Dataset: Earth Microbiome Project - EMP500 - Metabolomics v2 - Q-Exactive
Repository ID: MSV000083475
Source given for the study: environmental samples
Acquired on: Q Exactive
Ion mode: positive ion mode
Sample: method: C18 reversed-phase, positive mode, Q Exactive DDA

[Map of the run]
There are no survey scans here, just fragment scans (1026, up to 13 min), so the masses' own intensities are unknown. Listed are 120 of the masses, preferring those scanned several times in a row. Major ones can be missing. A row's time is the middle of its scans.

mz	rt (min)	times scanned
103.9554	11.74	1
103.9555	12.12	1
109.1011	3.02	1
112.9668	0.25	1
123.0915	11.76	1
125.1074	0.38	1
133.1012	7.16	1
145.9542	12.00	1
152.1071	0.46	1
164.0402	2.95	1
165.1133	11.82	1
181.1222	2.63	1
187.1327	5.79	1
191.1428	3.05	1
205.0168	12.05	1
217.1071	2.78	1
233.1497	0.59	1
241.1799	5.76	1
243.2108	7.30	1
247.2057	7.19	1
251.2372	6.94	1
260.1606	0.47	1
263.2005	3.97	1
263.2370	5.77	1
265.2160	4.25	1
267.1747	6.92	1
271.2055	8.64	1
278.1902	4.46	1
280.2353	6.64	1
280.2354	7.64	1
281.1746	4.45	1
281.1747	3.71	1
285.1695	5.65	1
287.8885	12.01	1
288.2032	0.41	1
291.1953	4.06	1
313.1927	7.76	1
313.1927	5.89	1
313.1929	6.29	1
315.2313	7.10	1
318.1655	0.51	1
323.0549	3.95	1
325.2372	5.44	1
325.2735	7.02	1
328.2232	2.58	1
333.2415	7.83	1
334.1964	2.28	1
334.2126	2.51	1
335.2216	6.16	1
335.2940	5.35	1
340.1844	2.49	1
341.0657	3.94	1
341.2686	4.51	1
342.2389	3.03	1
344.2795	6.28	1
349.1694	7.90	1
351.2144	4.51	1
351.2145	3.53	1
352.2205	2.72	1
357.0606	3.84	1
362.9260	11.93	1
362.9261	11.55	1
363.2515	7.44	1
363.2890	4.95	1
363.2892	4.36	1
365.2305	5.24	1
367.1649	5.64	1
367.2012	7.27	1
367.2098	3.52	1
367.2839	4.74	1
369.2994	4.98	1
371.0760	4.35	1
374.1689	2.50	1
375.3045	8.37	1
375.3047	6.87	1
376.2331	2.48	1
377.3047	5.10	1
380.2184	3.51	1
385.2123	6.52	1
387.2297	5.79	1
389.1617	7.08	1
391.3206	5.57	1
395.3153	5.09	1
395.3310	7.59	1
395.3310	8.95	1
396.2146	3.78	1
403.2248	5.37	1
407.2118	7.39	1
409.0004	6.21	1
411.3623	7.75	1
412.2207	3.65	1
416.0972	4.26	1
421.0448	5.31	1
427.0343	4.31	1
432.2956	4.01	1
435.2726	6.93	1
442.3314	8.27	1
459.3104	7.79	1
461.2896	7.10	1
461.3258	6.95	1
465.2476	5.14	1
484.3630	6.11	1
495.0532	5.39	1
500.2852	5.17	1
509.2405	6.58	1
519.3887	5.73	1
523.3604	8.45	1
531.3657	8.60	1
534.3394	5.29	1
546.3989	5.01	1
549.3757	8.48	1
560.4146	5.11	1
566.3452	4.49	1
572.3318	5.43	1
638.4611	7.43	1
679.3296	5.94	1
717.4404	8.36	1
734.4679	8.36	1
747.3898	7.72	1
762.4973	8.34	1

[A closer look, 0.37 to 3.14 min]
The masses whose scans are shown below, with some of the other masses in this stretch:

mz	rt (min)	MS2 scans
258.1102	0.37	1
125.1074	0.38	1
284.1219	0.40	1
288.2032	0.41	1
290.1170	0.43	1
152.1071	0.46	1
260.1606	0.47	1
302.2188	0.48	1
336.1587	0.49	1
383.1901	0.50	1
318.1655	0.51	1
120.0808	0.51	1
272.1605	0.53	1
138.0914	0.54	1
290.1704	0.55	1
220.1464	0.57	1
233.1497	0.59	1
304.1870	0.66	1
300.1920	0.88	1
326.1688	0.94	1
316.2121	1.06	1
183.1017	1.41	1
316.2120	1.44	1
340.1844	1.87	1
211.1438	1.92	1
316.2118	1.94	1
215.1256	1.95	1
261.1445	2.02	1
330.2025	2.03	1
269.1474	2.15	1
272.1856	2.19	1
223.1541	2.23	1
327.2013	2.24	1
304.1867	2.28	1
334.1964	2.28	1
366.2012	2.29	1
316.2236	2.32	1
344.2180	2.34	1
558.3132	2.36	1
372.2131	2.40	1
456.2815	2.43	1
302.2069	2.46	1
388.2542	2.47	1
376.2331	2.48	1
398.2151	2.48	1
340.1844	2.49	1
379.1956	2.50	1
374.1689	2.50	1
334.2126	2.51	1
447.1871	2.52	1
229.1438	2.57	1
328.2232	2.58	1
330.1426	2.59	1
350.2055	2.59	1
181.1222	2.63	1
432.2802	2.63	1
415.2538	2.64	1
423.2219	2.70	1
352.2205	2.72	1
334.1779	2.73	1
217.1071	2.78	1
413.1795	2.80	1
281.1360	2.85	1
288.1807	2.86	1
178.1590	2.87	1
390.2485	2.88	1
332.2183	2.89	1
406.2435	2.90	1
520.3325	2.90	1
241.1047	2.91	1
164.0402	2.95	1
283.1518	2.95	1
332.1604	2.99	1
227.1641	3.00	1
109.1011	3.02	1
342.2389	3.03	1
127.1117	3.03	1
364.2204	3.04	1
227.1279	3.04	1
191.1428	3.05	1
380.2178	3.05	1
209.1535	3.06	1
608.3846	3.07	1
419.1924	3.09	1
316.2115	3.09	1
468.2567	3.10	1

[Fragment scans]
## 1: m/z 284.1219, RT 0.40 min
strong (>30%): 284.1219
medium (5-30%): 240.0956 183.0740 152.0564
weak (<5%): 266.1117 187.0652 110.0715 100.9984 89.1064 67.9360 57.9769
Tentative composition C10H19N3NaO5+.
Peaks:
m/z 89.1064 C4H13N2+
m/z 100.9984 C2HN2O3+
m/z 110.0715 C5H8N3+
m/z 183.0740 C6H12N2NaO3+
m/z 240.0956 C8H15N3NaO4+ loss of C2H4O
m/z 266.1117 C10H17N3NaO4+ loss of H2O
m/z 284.1219 C10H19N3NaO5+ (precursor)
Possible structures for C10H19N3O5 [M+Na]+ (probability):
0.39 Thr-Ala-Ala, CC(NC(=O)C(C)NC(=O)C(N)C(C)O)C(=O)O
0.03 CCNC(=O)C(CC(=O)O)NC(=O)C(N)C(C)O (in silico)
0.58 something else

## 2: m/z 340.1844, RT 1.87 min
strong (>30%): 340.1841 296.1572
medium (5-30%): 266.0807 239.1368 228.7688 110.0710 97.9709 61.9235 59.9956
Tentative composition C14H27N3NaO5+.
Peaks:
m/z 110.0710 C5H8N3+
m/z 239.1368 C10H20N2NaO3+
m/z 296.1572 C12H23N3NaO4+ loss of C2H4O
m/z 340.1841 C14H27N3NaO5+ (precursor)

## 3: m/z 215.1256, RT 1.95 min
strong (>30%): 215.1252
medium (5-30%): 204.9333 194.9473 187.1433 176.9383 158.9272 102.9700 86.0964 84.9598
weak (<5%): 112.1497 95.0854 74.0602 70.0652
Likely inorganic or metal-containing ion. This scan alone may not settle the call.

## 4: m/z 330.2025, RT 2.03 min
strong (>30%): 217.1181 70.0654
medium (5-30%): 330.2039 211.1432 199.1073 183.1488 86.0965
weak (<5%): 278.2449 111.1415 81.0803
Tentatively Ile-Pro-Thr, CCC(C)C(N)C(=O)N1CCCC1C(=O)NC(C(=O)O)C(C)O or a related isomer (C15H27N3O5, [M+H]+). Class: Carboxylic acids and derivatives.
Peaks:
m/z 70.0654 C4H8N+
m/z 86.0965 C5H12N+
m/z 183.1488 C10H19N2O+
m/z 199.1073 C9H15N2O3+
m/z 211.1432 C11H19N2O2+
m/z 217.1181 C9H17N2O4+
m/z 330.2039 C15H28N3O5+ (precursor)
Possible structures for C15H27N3O5 [M+H]+ (probability):
0.39 Ile-Pro-Thr, CCC(C)C(N)C(=O)N1CCCC1C(=O)NC(C(=O)O)C(C)O
0.12 Leu-Pro-Thr, CC(C)CC(N)C(=O)N1CCCC1C(=O)NC(C(=O)O)C(C)O
0.49 something else

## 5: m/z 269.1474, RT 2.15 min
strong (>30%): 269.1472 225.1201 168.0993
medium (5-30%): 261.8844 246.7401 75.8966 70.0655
C11H22N2NaO4+; most likely C11H22N2O4 as [M+Na]+. No structure assigned.
Peaks:
m/z 70.0655 C4H8N+
m/z 168.0993 C7H15NNaO2+
m/z 225.1201 C9H18N2NaO3+ loss of C2H4O
m/z 269.1472 C11H22N2NaO4+ (precursor)

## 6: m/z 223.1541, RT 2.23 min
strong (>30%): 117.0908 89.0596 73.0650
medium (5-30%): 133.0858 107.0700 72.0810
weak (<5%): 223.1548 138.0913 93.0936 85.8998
Likely 3,6,9,12-Tetraoxatetradecan-1-ol, CCOCCOCCOCCOCCO (C10H22O5, [M+H]+).
Peaks:
m/z 73.0650 C4H9O+ from *CCOCC
m/z 89.0596 C4H9O2+
m/z 107.0700 C4H11O3+ from *OCCOCCO
m/z 117.0908 C6H13O2+ from *CCOCCOCC
m/z 223.1548 C10H23O5+ (precursor)
Possible structures for C10H22O5 [M+H]+ (probability):
0.80 3,6,9,12-Tetraoxatetradecan-1-ol, CCOCCOCCOCCOCCO
0.20 something else

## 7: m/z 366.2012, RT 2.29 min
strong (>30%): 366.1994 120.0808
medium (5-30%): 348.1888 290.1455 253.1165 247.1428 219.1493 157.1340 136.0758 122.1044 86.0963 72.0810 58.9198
Formula candidates: C18H28N3O5+, score 0.24. By mass alone: 157.1340 C8H17N2O+, 136.0758 C8H10NO+, 120.0808 C8H10N+, 86.0963 C5H12N+, 72.0810 C4H10N+.

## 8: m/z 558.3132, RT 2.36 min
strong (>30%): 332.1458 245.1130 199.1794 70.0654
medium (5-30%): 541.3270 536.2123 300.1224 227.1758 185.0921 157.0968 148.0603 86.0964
Tentative composition C25H44N5O9+.
Peaks:
m/z 70.0654 C4H8N+
m/z 86.0964 C5H12N+
m/z 148.0603 C5H10NO4+
m/z 157.0968 C7H13N2O2+
m/z 185.0921 C8H13N2O3+
m/z 227.1758 C12H23N2O2+
m/z 245.1130 C10H17N2O5+
m/z 300.1224 C17H18NO4+
m/z 332.1458 C13H22N3O7+
Possible structures for C25H43N5O9 [M+H]+ (probability):
0.11 CCC(C)C(N)C(=O)NC(CC(C)C)C(=O)NC(CO)C(=O)N1CCCC1C(=O)NC(CCC(=O)O)C(=O)O (in silico)
0.89 something else

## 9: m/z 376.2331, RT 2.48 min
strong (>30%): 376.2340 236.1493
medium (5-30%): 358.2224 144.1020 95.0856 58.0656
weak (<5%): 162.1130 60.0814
A weak lead: LDGTS 8:1;O, C18H33NO7, [M+H]+.
Peaks:
m/z 58.0656 C3H8N+
m/z 95.0856 C7H11+
m/z 144.1020 C7H14NO2+
m/z 236.1493 C10H22NO5+
m/z 358.2224 C18H32NO6+ loss of H2O
m/z 376.2340 C18H34NO7+ (precursor)

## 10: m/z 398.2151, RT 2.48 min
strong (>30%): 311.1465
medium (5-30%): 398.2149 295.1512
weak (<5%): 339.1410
Appears at about the same time as scan 9, and together they fit one molecule, C18H33NO7, as [M+H]+ there and [M+Na]+ here. A weak lead: LDGTS 8:1;O, C18H33NO7, [M+Na]+. Another ion of the same compound would help confirm this.
Peaks:
m/z 295.1512 C14H24NaO5+
m/z 311.1465 C14H24NaO6+ loss of C4H9NO
m/z 398.2149 C18H33NNaO7+ (precursor)

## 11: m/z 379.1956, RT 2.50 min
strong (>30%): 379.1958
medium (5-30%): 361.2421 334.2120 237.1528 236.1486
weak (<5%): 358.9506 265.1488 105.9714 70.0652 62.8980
The ion is C16H28N4NaO5+. Another ion of the same compound would help confirm this.

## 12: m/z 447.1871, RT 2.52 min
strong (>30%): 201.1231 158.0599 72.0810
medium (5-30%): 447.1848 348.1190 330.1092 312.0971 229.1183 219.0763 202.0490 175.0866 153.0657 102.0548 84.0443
Formula candidates: C21H27N4O7+, score 0.45. By mass alone: 153.0657 C7H9N2O2+, 102.0548 C4H8NO2+, 84.0443 C4H6NO+, 72.0810 C4H10N+.

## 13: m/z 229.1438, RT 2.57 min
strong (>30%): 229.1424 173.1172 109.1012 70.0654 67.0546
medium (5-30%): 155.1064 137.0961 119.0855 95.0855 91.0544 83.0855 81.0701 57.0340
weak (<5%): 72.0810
By mass alone: 173.1172 C9H17O3+, 155.1064 C9H15O2+, 137.0961 C9H13O+, 109.1012 C8H13+, 95.0855 C7H11+, 83.0855 C6H11+, 81.0701 C6H9+, 70.0654 C4H8N+, 67.0546 C5H7+, 57.0340 C3H5O+.

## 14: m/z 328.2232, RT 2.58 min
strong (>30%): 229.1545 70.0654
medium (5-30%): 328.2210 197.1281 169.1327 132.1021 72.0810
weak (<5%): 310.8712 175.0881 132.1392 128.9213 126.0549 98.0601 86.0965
Tentatively Diprotin B, CC(C)CC(NC(=O)C1CCCN1C(=O)C(N)C(C)C)C(=O)O or a related isomer (C16H29N3O4, [M+H]+). Class: Carboxylic acids and derivatives.
Peaks:
m/z 70.0654 C4H8N+
m/z 72.0810 C4H10N+
m/z 132.1021 C6H14NO2+
m/z 169.1327 C9H17N2O+
m/z 197.1281 C10H17N2O2+
m/z 229.1545 C11H21N2O3+ loss of C5H9NO
m/z 328.2210 C16H30N3O4+ (precursor)
Possible structures for C16H29N3O4 [M+H]+ (probability):
0.30 Diprotin B, CC(C)CC(NC(=O)C1CCCN1C(=O)C(N)C(C)C)C(=O)O
0.11 CCC(C)C(NC(=O)C1CCCN1C(=O)C(N)C(C)C)C(=O)O
0.59 something else

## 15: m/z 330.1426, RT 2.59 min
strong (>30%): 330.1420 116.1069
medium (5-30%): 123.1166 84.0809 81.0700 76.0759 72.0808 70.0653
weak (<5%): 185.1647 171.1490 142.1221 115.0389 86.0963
C15H21N3NaO4+; most likely C15H21N3O4 as [M+Na]+. No structure assigned. Another ion of the same compound would help confirm this.
Peaks:
m/z 70.0653 C4H8N+
m/z 72.0808 C4H10N+
m/z 76.0759 C3H10NO+
m/z 81.0700 C6H9+
m/z 84.0809 C5H10N+
m/z 115.0389 C5H7O3+
m/z 116.1069 C6H14NO+
m/z 123.1166 C9H15+
m/z 171.1490 C9H19N2O+
m/z 330.1420 C15H21N3NaO4+ (precursor)

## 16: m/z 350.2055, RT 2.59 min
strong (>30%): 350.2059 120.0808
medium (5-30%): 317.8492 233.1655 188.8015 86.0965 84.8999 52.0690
Appears at about the same time as scan 14, and together they fit one molecule, C16H29N3O4, as [M+H]+ there and [M+Na]+ here. Tentatively Diprotin B, CC(C)CC(NC(=O)C1CCCN1C(=O)C(N)C(C)C)C(=O)O or a related isomer (C16H29N3O4, [M+Na]+). Another ion of the same compound would help confirm this.
Peaks:
m/z 86.0965 C5H12N+
m/z 120.0808 C8H10N+
m/z 233.1655 C14H21N2O+
m/z 350.2059 C16H29N3NaO4+ (precursor)

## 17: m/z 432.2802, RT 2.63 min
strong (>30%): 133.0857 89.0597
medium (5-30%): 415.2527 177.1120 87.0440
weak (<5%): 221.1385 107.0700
Likely Nonaethylene glycol, OCCOCCOCCOCCOCCOCCOCCOCCOCCO (C18H38O10, [M+NH4]+).
Peaks:
m/z 87.0440 C4H7O2+
m/z 89.0597 C4H9O2+ from *CCOCCO
m/z 177.1120 C8H17O4+ from *CCOCCOCCOCCO
m/z 415.2527 C18H39O10+ loss of NH3
Possible structures for C18H38O10 [M+NH4]+ (probability):
0.88 Nonaethylene glycol, OCCOCCOCCOCCOCCOCCOCCOCCOCCO
0.12 something else

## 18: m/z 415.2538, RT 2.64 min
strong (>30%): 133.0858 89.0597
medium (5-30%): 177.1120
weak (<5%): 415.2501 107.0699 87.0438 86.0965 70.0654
Comes out with scan 17, and together they fit one molecule, C18H38O10, as [M+NH4]+ there and [M+H]+ here. Nonaethylene glycol, OCCOCCOCCOCCOCCOCCOCCOCCOCCO; C18H38O10, [M+H]+. No standard was run. Class: Organooxygen compounds.
Peaks:
m/z 89.0597 C4H9O2+ from *CCOCCO
m/z 177.1120 C8H17O4+ from *CCOCCOCCOCCO
m/z 415.2501 C18H39O10+ (precursor)
Possible structures for C18H38O10 [M+H]+ (probability):
0.92 Nonaethylene glycol, OCCOCCOCCOCCOCCOCCOCCOCCOCCO
0.08 something else

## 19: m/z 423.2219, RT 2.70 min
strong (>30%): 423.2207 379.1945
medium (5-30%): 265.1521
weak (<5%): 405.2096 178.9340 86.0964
C18H32N4NaO6+; most likely C18H32N4O6 as [M+Na]+. No structure assigned.
Peaks:
m/z 86.0964 C5H12N+
m/z 265.1521 C12H22N2NaO3+
m/z 379.1945 C16H28N4NaO5+ loss of C2H4O
m/z 405.2096 C18H30N4NaO5+ loss of H2O
m/z 423.2207 C18H32N4NaO6+ (precursor)

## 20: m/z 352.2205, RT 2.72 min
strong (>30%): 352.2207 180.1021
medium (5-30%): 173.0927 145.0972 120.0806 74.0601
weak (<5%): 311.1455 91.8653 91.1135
C16H31N3NaO4+; most likely C16H31N3O4 as [M+Na]+. No structure assigned. This scan alone may not settle the call.
Peaks:
m/z 74.0601 C3H8NO+
m/z 120.0806 C8H10N+
m/z 145.0972 C6H13N2O2+
m/z 180.1021 C10H14NO2+
m/z 352.2207 C16H31N3NaO4+ (precursor)

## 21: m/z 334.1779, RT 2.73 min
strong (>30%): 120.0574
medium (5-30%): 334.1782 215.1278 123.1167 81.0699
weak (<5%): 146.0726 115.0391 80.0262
C16H29ClNO4+; most likely C16H28ClNO4 as [M+H]+. No structure assigned.
Peaks:
m/z 81.0699 C6H9+
m/z 120.0574 C5H11ClN+
m/z 123.1167 C9H15+
m/z 215.1278 C11H19O4+
m/z 334.1782 C16H29ClNO4+ (precursor)
Possible structures for C16H28ClNO4 [M+H]+ (probability):
0.14 CC1(C)CC(OC(=O)CCCC(=O)O)CC(C)(C)N1CCCl (in silico)
0.86 something else

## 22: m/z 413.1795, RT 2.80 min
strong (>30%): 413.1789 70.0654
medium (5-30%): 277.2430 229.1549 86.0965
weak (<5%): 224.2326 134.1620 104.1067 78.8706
By mass alone: 104.1067 C5H14NO+, 86.0965 C5H12N+, 70.0654 C4H8N+.

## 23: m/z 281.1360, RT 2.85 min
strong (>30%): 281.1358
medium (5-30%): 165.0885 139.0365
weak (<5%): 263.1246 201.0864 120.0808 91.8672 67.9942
Precursor loses H2O to 263.1246. By mass alone: 120.0808 C8H10N+.

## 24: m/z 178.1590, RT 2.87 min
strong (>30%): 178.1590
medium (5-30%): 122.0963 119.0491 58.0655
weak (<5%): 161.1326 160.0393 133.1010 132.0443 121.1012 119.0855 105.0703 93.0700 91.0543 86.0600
C12H20N+; most likely C12H19N as [M+H]+. No structure assigned.
Peaks:
m/z 58.0655 C3H8N+
m/z 91.0543 C7H7+ loss of C5H13N
m/z 93.0700 C7H9+ loss of C5H11N
m/z 105.0703 C8H9+ loss of C4H11N
m/z 119.0855 C9H11+ loss of C3H9N
m/z 122.0963 C8H12N+ loss of C4H8
m/z 161.1326 C12H17+ loss of NH3
m/z 178.1590 C12H20N+ (precursor)

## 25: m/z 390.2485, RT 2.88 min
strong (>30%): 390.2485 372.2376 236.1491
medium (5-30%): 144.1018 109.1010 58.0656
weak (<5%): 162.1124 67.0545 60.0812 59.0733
Tentative composition C19H36NO7+. Another ion of the same compound would help confirm this.
Peaks:
m/z 58.0656 C3H8N+
m/z 109.1010 C8H13+
m/z 144.1018 C7H14NO2+
m/z 236.1491 C10H22NO5+
m/z 372.2376 C19H34NO6+ loss of H2O
m/z 390.2485 C19H36NO7+ (precursor)

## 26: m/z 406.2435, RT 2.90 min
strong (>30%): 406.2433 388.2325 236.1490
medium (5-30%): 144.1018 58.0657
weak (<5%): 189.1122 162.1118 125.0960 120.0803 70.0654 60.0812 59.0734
C19H36NO8+; most likely C19H35NO8 as [M+H]+. No structure assigned. Class: Fatty Acyls.
Peaks:
m/z 58.0657 C3H8N+
m/z 144.1018 C7H14NO2+
m/z 162.1118 C7H16NO3+
m/z 236.1490 C10H22NO5+
m/z 388.2325 C19H34NO7+ loss of H2O
m/z 406.2433 C19H36NO8+ (precursor)

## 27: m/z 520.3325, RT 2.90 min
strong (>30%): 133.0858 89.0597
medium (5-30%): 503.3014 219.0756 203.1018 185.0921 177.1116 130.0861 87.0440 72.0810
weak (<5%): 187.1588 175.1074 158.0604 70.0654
The ion is C22H50NO12+.
Peaks:
m/z 87.0440 C4H7O2+
m/z 89.0597 C4H9O2+
m/z 158.0604 C10H8NO+
m/z 177.1116 C8H17O4+

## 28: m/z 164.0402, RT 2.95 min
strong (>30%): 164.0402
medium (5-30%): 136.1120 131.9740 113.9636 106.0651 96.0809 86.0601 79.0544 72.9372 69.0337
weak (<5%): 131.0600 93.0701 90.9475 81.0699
By mass alone: 131.0600 C8H7N2+.

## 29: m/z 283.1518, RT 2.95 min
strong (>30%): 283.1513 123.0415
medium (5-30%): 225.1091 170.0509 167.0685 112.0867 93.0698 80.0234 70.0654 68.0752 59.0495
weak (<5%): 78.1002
By mass alone: 112.0867 C5H10N3+, 93.0698 C7H9+, 70.0654 C4H8N+, 59.0495 C3H7O+.

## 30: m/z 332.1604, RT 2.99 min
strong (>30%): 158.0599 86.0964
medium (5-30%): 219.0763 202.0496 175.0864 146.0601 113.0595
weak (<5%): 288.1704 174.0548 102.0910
The ion is C17H22N3O4+. Class: Carboxylic acids and derivatives.
Peaks:
m/z 86.0964 C5H12N+
m/z 113.0595 C6H9O2+
m/z 146.0601 C9H8NO+
m/z 158.0599 C10H8NO+
m/z 175.0864 C10H11N2O+
m/z 202.0496 C11H8NO3+
m/z 219.0763 C11H11N2O3+
m/z 288.1704 C16H22N3O2+ loss of CO2

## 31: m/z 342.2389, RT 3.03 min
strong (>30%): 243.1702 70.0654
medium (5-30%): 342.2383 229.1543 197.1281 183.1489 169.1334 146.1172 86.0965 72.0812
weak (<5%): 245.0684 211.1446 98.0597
C17H32N3O4+; most likely C17H31N3O4 as [M+H]+. No structure assigned.
Peaks:
m/z 70.0654 C4H8N+
m/z 72.0812 C4H10N+
m/z 86.0965 C5H12N+
m/z 146.1172 C7H16NO2+
m/z 169.1334 C9H17N2O+
m/z 183.1489 C10H19N2O+
m/z 197.1281 C10H17N2O2+
m/z 229.1543 C11H21N2O3+
m/z 243.1702 C12H23N2O3+ loss of C5H9NO
m/z 342.2383 C17H32N3O4+ (precursor)

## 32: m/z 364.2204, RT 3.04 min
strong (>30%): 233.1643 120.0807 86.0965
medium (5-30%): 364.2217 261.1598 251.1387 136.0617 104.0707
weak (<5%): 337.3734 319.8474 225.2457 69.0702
Appears at about the same time as scan 31, and the two masses fit one molecule, C17H31N3O4, as [M+H]+ there and [M+Na]+ here. So this ion is probably C17H31N3NaO4+.
Peaks:
m/z 86.0965 C5H12N+
m/z 104.0707 C4H10NO2+
m/z 120.0807 C8H10N+
m/z 233.1643 C14H21N2O+
m/z 251.1387 C13H19N2O3+
m/z 261.1598 C15H21N2O2+
m/z 364.2217 C17H31N3NaO4+ (precursor)

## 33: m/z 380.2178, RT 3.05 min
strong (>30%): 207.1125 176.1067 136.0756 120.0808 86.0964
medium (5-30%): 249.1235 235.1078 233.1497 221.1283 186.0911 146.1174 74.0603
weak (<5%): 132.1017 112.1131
C19H30N3O5+; most likely C19H29N3O5 as [M+H]+. No structure assigned.
Peaks:
m/z 74.0603 C3H8NO+
m/z 86.0964 C5H12N+
m/z 120.0808 C8H10N+
m/z 136.0756 C8H10NO+
m/z 146.1174 C7H16NO2+
m/z 176.1067 C11H14NO+
m/z 186.0911 C12H12NO+
m/z 207.1125 C11H15N2O2+
m/z 221.1283 C12H17N2O2+
m/z 233.1497 C10H21N2O4+
m/z 235.1078 C12H15N2O3+
m/z 249.1235 C13H17N2O3+

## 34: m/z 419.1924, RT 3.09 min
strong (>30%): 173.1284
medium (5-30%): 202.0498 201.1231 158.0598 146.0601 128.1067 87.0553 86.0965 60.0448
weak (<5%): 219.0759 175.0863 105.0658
Formula candidates: C20H27N4O6+, score 0.74. If right, neutral C20H26N4O6, [M+H]+. If C20H27N4O6+: assigned product ions: 219.0759 C11H11N2O3+, 202.0498 C11H8NO3+, 201.1231 C9H17N2O3+, 173.1284 C8H17N2O2+, 158.0598 C10H8NO+, 146.0601 C9H8NO+, 128.1067 C7H14NO+, 87.0553 C3H7N2O+, 86.0965 C5H12N+, 60.0448 C2H6NO+.

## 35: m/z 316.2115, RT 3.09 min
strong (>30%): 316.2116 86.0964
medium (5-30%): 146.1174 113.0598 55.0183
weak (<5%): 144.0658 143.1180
C16H30NO5+; most likely C16H29NO5 as [M+H]+. No structure assigned. This scan alone may not settle the call.
Peaks:
m/z 55.0183 C3H3O+
m/z 86.0964 C5H12N+
m/z 113.0598 C6H9O2+
m/z 146.1174 C7H16NO2+
m/z 316.2116 C16H30NO5+ (precursor)
Possible structures for C16H29NO5 [M+H]+ (probability):
0.08 CC(C)CC(NC(=O)CCCCCCCCC(=O)O)C(=O)O (in silico)
0.04 CCC(C)C(NC(=O)CCCCCCCCC(=O)O)C(=O)O (in silico)
0.88 something else

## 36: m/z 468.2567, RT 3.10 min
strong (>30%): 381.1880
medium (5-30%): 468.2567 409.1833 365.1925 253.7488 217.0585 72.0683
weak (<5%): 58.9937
Formula candidates: C22H39NNaO8+, score 0.35.

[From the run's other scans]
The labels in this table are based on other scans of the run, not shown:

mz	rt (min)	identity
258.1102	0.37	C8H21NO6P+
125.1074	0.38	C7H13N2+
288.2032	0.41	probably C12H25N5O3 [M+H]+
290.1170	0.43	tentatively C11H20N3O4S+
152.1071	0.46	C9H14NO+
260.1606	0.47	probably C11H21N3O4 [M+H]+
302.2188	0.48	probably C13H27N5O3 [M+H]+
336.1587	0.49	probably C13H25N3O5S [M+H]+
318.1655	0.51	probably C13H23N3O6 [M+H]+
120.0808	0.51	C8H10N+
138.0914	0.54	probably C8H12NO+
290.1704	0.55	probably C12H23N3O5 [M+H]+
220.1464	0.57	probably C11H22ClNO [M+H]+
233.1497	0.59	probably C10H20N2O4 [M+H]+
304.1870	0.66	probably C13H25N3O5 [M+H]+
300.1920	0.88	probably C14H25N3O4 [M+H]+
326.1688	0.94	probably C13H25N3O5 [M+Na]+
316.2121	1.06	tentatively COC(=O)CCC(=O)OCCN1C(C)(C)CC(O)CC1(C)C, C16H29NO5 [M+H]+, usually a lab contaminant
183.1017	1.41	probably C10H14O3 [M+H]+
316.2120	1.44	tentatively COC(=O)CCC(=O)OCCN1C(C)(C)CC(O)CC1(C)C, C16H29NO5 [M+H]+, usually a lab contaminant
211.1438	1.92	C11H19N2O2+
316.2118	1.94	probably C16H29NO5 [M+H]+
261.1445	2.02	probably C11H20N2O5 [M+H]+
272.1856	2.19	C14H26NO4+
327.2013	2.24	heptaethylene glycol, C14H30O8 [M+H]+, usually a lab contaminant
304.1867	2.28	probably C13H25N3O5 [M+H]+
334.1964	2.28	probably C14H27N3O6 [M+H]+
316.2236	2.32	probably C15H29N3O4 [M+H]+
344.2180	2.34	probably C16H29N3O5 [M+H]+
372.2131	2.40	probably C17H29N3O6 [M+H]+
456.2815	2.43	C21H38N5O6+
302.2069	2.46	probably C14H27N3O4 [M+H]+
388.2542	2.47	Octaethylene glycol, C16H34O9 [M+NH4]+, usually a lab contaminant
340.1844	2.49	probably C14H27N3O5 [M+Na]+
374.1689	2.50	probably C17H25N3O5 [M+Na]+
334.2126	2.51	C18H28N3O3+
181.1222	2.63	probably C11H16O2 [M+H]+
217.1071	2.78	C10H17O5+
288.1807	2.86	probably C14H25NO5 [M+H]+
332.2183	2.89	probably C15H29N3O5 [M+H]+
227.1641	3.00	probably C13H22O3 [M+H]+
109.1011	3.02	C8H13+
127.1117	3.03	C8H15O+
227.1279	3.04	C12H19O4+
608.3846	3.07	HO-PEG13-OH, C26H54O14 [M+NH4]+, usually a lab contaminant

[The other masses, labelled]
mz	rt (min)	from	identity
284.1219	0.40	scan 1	tentatively C10H19N3NaO5+
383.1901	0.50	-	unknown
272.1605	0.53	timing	probably [M+H-H2O]+ of the molecule that gives 290.1704 (C12H23N3O5)
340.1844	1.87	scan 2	tentatively C14H27N3NaO5+
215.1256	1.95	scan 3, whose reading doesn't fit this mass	unknown
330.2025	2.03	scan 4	tentatively Ile-Pro-Thr or an isomer, C15H27N3O5 [M+H]+
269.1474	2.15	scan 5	probably C11H22N2O4 [M+Na]+
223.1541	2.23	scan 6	likely 3,6,9,12-Tetraoxatetradecan-1-ol, C10H22O5 [M+H]+, usually a lab contaminant
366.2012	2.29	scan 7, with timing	probably [M+Na]+ of the molecule that gives 344.2180 (C16H29N3O5)
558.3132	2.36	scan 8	tentatively C25H44N5O9+
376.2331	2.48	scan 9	tentatively LDGTS 8:1;O, C18H33NO7 [M+H]+
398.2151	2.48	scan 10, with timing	probably [M+Na]+ of the molecule that gives 376.2331 (tentatively LDGTS 8:1;O)
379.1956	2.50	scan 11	probably C16H28N4NaO5+
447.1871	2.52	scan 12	unknown
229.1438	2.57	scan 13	unknown
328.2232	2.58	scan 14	tentatively Diprotin B or an isomer, C16H29N3O4 [M+H]+
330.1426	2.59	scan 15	probably C15H21N3O4 [M+Na]+
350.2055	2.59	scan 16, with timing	probably [M+Na]+ of the molecule that gives 328.2232 (tentatively Diprotin B or an isomer)
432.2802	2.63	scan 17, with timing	probably [M+NH4]+ of the molecule that gives 415.2538 (Nonaethylene glycol), usually a lab contaminant
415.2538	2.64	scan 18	Nonaethylene glycol, C18H38O10 [M+H]+, usually a lab contaminant
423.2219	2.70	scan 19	probably C18H32N4O6 [M+Na]+
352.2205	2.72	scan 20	probably C16H31N3O4 [M+Na]+
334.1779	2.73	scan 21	probably C16H28ClNO4 [M+H]+
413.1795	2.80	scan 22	unknown
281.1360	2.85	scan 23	unknown
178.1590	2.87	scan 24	probably C12H19N [M+H]+
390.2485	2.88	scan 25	tentatively C19H36NO7+
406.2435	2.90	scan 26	probably C19H35NO8 [M+H]+
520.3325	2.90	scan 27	C22H50NO12+
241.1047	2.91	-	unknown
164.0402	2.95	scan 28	unknown
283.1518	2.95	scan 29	unknown
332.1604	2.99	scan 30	C17H22N3O4+
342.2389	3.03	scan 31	probably C17H31N3O4 [M+H]+
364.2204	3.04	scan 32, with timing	probably [M+Na]+ of the molecule that gives 342.2389 (C17H31N3O4)
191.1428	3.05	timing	probably [M+H-2H2O]+ of the molecule that gives 227.1641 (C13H22O3)
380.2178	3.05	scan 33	probably C19H29N3O5 [M+H]+
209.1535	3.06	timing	probably [M+H-H2O]+ of the molecule that gives 227.1641 (C13H22O3)
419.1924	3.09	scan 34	unknown
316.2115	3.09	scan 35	probably C16H29NO5 [M+H]+
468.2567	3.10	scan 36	unknown

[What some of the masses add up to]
- At 0.55 min, 2 masses probably come from one molecule, C12H23N3O5: 290.1704 [M+H]+ and 272.1605 [M+H-H2O]+.
- At 2.34 min, 2 masses probably come from one molecule, C16H29N3O5: 344.2180 [M+H]+ and 366.2012 [M+Na]+.
- At 2.48 min, 2 masses probably come from one molecule, tentatively LDGTS 8:1;O (C18H33NO7): 376.2331 [M+H]+ and 398.2151 [M+Na]+.
- At 2.58 min, 2 masses probably come from one molecule, tentatively Diprotin B or an isomer (C16H29N3O4): 328.2232 [M+H]+ and 350.2055 [M+Na]+.
- At 2.64 min, 2 masses probably come from one molecule, Nonaethylene glycol (C18H38O10), usually a lab contaminant: 415.2538 [M+H]+ and 432.2802 [M+NH4]+.
- At 3.00 min, 3 masses probably come from one molecule, C13H22O3: 227.1641 [M+H]+, 209.1535 [M+H-H2O]+ and 191.1428 [M+H-2H2O]+.
- At 3.03 min, 2 masses probably come from one molecule, C17H31N3O4: 342.2389 [M+H]+ and 364.2204 [M+Na]+.